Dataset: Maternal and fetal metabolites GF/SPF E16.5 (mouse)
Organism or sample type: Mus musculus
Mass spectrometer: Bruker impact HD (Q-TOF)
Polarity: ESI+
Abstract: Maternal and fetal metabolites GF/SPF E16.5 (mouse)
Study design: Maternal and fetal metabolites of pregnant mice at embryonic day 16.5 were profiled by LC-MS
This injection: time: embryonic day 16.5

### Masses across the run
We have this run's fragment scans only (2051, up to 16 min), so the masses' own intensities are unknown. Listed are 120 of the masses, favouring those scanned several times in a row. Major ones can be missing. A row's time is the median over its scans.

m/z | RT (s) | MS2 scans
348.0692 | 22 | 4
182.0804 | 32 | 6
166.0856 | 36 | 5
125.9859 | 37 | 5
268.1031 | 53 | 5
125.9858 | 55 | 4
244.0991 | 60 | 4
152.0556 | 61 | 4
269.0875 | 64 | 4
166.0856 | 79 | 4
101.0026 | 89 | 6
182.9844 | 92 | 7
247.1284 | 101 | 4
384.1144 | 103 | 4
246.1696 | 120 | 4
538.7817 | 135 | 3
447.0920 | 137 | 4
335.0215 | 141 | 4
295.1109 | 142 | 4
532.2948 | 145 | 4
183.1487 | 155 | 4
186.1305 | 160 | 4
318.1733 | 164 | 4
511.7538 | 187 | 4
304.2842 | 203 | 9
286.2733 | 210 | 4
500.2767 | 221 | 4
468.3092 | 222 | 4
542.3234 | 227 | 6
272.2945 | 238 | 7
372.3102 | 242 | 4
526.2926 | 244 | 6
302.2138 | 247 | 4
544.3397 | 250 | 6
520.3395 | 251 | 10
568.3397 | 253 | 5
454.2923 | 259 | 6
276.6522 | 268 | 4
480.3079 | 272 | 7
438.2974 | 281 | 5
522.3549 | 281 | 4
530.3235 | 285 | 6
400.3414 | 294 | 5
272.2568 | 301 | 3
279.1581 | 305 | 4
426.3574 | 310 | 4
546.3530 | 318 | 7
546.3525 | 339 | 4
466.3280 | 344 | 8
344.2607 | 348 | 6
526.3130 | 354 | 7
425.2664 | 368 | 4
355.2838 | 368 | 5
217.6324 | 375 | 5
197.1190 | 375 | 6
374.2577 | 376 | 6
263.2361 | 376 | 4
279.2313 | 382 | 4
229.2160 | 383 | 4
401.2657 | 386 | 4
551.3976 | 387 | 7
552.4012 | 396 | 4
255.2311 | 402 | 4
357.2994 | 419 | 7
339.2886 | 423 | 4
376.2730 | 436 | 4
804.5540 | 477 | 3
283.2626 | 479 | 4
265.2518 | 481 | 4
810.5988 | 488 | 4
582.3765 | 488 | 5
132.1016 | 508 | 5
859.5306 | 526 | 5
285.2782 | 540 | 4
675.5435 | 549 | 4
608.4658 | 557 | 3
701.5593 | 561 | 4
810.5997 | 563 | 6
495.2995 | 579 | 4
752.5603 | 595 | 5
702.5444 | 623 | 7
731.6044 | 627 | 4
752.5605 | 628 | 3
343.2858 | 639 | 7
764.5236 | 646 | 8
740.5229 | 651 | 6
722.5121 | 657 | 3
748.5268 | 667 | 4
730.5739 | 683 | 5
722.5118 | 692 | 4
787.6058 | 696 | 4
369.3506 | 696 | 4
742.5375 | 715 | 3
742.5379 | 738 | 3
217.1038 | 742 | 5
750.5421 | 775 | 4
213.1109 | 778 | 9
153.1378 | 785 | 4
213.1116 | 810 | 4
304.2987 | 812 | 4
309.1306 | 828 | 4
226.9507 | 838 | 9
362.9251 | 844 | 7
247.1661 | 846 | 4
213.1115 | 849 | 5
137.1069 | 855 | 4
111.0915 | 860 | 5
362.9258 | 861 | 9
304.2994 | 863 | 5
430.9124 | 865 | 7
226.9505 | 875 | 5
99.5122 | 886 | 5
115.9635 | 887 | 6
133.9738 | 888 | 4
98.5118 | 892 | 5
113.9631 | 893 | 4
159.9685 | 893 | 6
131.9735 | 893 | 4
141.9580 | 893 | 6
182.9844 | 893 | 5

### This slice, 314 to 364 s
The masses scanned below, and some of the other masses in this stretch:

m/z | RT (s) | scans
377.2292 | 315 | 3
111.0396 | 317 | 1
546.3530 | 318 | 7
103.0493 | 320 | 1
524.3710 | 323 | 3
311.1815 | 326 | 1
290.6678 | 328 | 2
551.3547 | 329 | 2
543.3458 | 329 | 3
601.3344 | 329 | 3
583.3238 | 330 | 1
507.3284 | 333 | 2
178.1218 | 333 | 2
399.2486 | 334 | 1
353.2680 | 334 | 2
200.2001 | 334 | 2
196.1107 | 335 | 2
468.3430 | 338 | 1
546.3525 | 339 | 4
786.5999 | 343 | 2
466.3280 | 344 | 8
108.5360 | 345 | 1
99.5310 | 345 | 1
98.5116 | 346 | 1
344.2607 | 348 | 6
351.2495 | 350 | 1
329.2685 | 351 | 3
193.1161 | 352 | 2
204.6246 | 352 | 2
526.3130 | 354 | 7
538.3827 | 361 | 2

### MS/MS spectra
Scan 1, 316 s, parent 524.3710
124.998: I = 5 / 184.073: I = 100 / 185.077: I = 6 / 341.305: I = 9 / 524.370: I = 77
The ion is C26H55NO7P+. Likely class: Glycerophospholipids.
Peak assignments:
124.998 = C2H6O4P+
184.073 = C5H15NO4P+
341.305 = C21H41O3+
524.370 = C26H55NO7P+ precursor

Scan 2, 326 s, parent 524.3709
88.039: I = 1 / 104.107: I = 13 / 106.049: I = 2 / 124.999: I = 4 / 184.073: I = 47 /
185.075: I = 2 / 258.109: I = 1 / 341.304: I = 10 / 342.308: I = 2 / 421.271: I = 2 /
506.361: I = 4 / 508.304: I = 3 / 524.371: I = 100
Level 3: LPC 18:0 | C26H54NO7P | [M+H]+.
Peak assignments:
104.107 = C5H14NO+
106.049 = C3H8NO3+
124.999 = C2H6O4P+
184.073 = C5H15NO4P+
341.304 = C21H41O3+
421.271 = C21H42O6P+
506.361 = C26H53NO6P+
524.371 = C26H55NO7P+ precursor

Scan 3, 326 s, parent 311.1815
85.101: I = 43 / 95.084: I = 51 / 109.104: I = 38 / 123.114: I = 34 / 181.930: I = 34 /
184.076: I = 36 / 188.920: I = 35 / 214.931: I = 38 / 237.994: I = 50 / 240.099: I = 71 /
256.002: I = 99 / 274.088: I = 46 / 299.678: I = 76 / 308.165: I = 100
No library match. No confident formula. By mass alone: 85.101 C6H13+.

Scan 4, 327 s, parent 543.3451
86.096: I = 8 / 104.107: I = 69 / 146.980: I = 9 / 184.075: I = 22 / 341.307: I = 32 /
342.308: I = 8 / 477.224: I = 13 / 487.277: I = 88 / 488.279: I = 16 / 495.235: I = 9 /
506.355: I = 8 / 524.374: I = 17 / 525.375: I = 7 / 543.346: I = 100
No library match. No confident formula. By mass alone: 104.107 C5H14NO+, 86.096 C5H12N+.

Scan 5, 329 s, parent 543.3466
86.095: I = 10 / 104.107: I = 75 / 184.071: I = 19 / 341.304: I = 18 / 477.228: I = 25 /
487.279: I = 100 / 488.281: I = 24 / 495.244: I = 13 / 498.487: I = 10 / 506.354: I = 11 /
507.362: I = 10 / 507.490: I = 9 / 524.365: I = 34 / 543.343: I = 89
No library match. No confident formula. By mass alone: 104.107 C5H14NO+, 86.095 C5H12N+.

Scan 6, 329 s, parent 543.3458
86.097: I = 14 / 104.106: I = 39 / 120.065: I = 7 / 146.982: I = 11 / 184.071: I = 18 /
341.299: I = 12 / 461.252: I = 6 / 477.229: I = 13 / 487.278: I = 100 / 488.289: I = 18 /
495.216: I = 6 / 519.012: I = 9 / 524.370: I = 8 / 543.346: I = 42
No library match. No confident formula. By mass alone: 120.065 C4H10NO3+, 104.106 C5H14NO+, 86.097 C5H12N+.

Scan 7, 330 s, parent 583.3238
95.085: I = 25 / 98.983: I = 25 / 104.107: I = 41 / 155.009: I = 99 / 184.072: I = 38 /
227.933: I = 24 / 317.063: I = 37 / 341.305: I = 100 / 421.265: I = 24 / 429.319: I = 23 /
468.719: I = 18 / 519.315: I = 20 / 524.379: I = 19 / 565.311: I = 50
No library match. No confident formula. Precursor loses H2O to 565.311. By mass alone: 104.107 C5H14NO+, 95.085 C7H11+.

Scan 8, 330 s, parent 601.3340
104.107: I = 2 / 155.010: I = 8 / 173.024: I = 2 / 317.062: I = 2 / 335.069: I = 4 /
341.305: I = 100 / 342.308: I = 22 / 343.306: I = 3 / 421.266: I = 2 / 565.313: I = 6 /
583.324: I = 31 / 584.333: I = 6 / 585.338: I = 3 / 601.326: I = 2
[M+H]+ of LPI 18:0, C27H53O12P.
Peak assignments:
155.010 = C3H8O5P+
341.305 = C21H41O3+
565.313 = C27H50O10P+
583.324 = C27H52O11P+
601.326 = C27H54O12P+ precursor

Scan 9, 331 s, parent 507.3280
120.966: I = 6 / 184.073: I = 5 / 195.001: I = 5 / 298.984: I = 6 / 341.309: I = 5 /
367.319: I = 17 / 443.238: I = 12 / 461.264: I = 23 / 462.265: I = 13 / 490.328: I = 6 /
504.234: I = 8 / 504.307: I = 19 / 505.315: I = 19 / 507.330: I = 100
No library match. No confident formula.

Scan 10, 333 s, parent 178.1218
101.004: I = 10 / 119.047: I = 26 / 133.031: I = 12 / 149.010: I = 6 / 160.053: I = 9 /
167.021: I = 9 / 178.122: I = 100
Best ion formula, uncertain: C11H16NO+.

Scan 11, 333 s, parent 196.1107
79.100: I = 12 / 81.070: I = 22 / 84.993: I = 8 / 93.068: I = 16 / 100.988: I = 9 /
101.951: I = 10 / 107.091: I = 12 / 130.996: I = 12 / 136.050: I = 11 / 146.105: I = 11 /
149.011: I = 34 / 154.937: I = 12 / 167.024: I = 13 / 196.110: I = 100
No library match. No confident formula. By mass alone: 81.070 C6H9+.

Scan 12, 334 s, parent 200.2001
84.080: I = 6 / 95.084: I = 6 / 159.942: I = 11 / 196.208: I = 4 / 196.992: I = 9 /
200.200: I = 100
Best ion formula, uncertain: C12H26NO+.

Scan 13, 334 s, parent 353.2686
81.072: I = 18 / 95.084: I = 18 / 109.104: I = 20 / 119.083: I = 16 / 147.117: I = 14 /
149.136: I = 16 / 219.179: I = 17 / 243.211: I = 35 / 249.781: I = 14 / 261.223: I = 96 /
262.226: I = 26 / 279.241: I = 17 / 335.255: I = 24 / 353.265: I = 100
The ion is C21H37O4+.

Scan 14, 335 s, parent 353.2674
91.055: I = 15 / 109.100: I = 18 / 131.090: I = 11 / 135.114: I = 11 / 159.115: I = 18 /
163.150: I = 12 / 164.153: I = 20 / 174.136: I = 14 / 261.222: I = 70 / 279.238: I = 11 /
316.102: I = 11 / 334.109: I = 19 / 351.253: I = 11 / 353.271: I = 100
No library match. Formula candidates: C21H37O4+ 0.41. By mass alone: 109.100 C8H13+.

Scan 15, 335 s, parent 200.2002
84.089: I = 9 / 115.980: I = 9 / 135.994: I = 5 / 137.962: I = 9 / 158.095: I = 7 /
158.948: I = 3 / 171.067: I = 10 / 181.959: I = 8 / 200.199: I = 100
Best ion formula, uncertain: C12H26NO+.

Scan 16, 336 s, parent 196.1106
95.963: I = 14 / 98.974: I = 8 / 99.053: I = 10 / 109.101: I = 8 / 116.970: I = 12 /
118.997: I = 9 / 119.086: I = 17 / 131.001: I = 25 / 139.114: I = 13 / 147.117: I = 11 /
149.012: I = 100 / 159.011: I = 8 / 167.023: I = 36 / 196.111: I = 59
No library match. No confident formula. By mass alone: 147.117 C11H15+.

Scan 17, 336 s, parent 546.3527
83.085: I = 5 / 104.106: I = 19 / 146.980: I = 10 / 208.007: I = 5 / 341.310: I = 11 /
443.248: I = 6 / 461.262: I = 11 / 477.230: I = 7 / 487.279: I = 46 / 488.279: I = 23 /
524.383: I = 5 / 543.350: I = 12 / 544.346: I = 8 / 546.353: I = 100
Likely the lipid LPC 18:0 (C26H54NO7P, [M+Na]+).
Peak assignments:
83.085 = C6H11+
104.106 = C5H14NO+
443.248 = C21H41NaO6P+
461.262 = C21H43NaO7P+
487.279 = C23H45NaO7P+

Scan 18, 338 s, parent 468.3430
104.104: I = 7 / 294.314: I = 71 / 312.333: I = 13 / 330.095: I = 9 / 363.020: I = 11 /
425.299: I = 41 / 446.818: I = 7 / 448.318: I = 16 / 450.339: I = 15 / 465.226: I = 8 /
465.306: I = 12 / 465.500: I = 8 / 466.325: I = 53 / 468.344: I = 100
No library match. Formula candidates: C23H51NO6P+ 0.19.

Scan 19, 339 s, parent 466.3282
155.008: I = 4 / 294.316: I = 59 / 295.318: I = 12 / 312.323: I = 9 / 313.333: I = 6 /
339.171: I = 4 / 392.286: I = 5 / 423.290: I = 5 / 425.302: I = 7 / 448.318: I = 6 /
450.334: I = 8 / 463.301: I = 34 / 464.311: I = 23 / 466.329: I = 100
Likely the lipid LPE O-18:1 (C23H48NO6P, [M+H]+).
Peak assignments:
294.316 = C20H40N+
312.323 = C20H42NO+
425.302 = C21H46O6P+
448.318 = C23H47NO5P+
466.329 = C23H49NO6P+ precursor

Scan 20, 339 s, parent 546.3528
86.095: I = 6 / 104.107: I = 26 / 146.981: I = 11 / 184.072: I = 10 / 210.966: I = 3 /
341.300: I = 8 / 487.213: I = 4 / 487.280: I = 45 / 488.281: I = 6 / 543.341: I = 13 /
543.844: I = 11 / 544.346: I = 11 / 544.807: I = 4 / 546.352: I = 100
Tentatively the lipid LPC 18:0 (C26H54NO7P, [M+Na]+).
Peak assignments:
86.095 = C5H12N+
104.107 = C5H14NO+
146.981 = C2H5NaO4P+
487.280 = C23H45NaO7P+

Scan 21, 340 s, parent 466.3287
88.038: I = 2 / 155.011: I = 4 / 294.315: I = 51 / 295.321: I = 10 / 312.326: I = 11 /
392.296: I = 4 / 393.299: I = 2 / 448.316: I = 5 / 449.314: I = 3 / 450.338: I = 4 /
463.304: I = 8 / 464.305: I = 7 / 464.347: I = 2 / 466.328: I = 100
C23H49NO6P+; most likely C23H48NO6P as [M+H]+. No structure assigned. Likely class: Glycerophospholipids.
Peak assignments:
88.038 = C3H6NO2+
294.315 = C20H40N+
312.326 = C20H42NO+
448.316 = C23H47NO5P+
466.328 = C23H49NO6P+ precursor
Ranked candidates for C23H48NO6P [M+H]+:
CCCCCCCCC=CCCCCCCCCNCCOP(=O)(O)OCC(O)CO (in silico): 0.09
not listed: 0.91

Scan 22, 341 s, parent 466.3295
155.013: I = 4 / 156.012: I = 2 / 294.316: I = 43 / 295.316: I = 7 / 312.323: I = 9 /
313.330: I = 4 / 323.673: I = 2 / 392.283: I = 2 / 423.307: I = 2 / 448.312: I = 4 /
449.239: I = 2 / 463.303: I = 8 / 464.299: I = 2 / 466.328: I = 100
Likely the lipid LPE O-18:1 (C23H48NO6P, [M+H]+). A better scan would help confirm this.
Peak assignments:
294.316 = C20H40N+
312.323 = C20H42NO+
466.328 = C23H49NO6P+ precursor

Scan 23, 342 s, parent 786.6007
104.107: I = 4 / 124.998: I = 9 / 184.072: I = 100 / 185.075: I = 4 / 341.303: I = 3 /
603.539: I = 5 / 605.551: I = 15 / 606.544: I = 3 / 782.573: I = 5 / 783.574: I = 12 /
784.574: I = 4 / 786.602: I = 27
Fragments are those of a phosphatidylcholine. Mass fits PC 36:2, C44H84NO8P, as [M+H]+.
Peak assignments:
104.107 = C5H14NO+
184.072 = C5H15NO4P+
786.602 = C44H85NO8P+ precursor

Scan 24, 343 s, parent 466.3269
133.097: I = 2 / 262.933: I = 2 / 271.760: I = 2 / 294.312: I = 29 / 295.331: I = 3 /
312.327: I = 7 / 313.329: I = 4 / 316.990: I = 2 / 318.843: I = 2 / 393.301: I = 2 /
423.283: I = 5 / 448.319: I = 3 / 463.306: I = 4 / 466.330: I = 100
The ion is C23H49NO6P+. Likely class: Glycerophospholipids.
Peak assignments:
294.312 = C20H40N+
423.283 = C21H44O6P+
448.319 = C23H47NO5P+
466.330 = C23H49NO6P+ precursor

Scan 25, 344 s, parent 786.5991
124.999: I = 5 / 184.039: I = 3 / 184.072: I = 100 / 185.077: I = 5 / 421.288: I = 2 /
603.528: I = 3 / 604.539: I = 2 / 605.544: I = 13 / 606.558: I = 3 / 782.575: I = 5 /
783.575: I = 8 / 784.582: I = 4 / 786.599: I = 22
Fragments are those of a phosphatidylcholine. Mass fits PC 36:2, C44H84NO8P, as [M+H]+.
Peak assignments:
124.999 = C2H6O4P+
184.072 = C5H15NO4P+
605.544 = C39H73O4+
786.599 = C44H85NO8P+ precursor

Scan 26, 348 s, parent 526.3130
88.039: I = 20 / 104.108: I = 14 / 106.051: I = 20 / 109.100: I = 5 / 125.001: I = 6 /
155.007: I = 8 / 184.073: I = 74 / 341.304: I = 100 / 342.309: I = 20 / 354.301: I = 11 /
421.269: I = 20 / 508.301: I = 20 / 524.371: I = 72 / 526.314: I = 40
[M+H]+ of LPS 18:0, C24H48NO9P.
Peak assignments:
88.039 = C3H6NO2+
106.051 = C3H8NO3+
109.100 = C8H13+
184.073 = C5H15NO4P+
341.304 = C21H41O3+
354.301 = C21H40NO3+
421.269 = C21H42O6P+
508.301 = C24H47NO8P+
526.314 = C24H49NO9P+ precursor

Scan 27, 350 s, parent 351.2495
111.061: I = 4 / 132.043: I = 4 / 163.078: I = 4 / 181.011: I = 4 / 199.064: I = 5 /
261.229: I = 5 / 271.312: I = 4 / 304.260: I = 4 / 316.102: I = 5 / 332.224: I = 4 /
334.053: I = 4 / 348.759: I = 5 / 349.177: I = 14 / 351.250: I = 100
The ion is C19H36NaO4+. This ion alone may not settle the call.

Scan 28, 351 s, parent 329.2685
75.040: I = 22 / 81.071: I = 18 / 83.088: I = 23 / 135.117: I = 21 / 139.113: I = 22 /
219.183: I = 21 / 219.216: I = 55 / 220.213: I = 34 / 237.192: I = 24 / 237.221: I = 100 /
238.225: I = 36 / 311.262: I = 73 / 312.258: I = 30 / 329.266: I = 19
C19H37O4+; most likely C19H36O4 as [M+H]+. No structure assigned. Some main peaks are unassigned, so the spectrum may be mixed.

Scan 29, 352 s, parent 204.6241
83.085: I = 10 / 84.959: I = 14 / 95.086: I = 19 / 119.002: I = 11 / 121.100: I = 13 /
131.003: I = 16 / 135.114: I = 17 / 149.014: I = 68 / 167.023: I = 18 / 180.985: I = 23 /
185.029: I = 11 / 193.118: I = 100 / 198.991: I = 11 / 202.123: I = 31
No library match. No confident formula.

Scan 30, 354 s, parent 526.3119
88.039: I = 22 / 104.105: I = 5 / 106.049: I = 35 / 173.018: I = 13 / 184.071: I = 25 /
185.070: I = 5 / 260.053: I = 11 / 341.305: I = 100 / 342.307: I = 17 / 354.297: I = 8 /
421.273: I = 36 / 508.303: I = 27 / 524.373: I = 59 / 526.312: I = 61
[M+H]+ of LPS 18:0, C24H48NO9P.
Peak assignments:
88.039 = C3H6NO2+
106.049 = C3H8NO3+
184.071 = C5H15NO4P+
341.305 = C21H41O3+
354.297 = C21H40NO3+
421.273 = C21H42O6P+
508.303 = C24H47NO8P+
526.312 = C24H49NO9P+ precursor

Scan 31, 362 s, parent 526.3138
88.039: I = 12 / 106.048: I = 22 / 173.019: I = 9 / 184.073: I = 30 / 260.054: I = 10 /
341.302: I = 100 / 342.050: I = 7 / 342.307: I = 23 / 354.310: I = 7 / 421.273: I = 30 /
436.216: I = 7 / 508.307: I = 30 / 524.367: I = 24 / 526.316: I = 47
Likely the lipid LPS 18:0 (C24H48NO9P, [M+H]+). A better scan would help confirm this.
Peak assignments:
88.039 = C3H6NO2+
106.048 = C3H8NO3+
173.019 = C3H10O6P+
184.073 = C5H15NO4P+
341.302 = C21H41O3+
526.316 = C24H49NO9P+ precursor

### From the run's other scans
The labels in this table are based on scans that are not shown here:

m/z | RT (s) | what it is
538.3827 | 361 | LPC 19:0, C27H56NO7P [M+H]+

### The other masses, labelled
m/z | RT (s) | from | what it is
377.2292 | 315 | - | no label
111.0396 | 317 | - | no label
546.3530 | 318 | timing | probably [M+Na]+ of the molecule that gives 524.3710 (LPC 18:0)
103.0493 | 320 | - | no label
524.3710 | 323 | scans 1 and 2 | LPC 18:0, C26H54NO7P [M+H]+
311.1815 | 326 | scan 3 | no label
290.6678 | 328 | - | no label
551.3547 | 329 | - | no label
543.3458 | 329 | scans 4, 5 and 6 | no label
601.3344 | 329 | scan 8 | LPI 18:0, C27H53O12P [M+H]+
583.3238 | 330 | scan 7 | no label
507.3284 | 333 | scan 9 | no label
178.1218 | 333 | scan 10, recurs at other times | tentatively C11H16NO+ (perhaps background, or a peak's tail)
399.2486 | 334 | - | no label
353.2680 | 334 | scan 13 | probably C21H37O4+
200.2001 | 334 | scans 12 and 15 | tentatively C12H26NO+
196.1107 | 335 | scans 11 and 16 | no label
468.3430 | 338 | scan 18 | no label
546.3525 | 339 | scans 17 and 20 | likely LPC 18:0, C26H54NO7P [M+Na]+
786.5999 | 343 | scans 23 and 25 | PC 36:2, C44H84NO8P [M+H]+
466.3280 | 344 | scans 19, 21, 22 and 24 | likely LPE O-18:1, C23H48NO6P [M+H]+
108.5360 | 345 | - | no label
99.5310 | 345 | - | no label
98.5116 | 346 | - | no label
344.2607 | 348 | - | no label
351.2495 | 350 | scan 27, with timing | probably [M+Na]+ of the molecule that gives 329.2685 (C19H36O4)
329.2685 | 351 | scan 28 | probably C19H36O4 [M+H]+ (the spectrum may be mixed)
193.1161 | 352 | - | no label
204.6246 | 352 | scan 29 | no label
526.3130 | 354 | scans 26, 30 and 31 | LPS 18:0, C24H48NO9P [M+H]+

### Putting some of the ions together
- At 323 s, 2 masses probably come from one molecule, LPC 18:0 (C26H54NO7P): 524.3710 [M+H]+ and 546.3530 [M+Na]+.
- At 351 s, 2 masses probably come from one molecule, C19H36O4: 329.2685 [M+H]+ and 351.2495 [M+Na]+.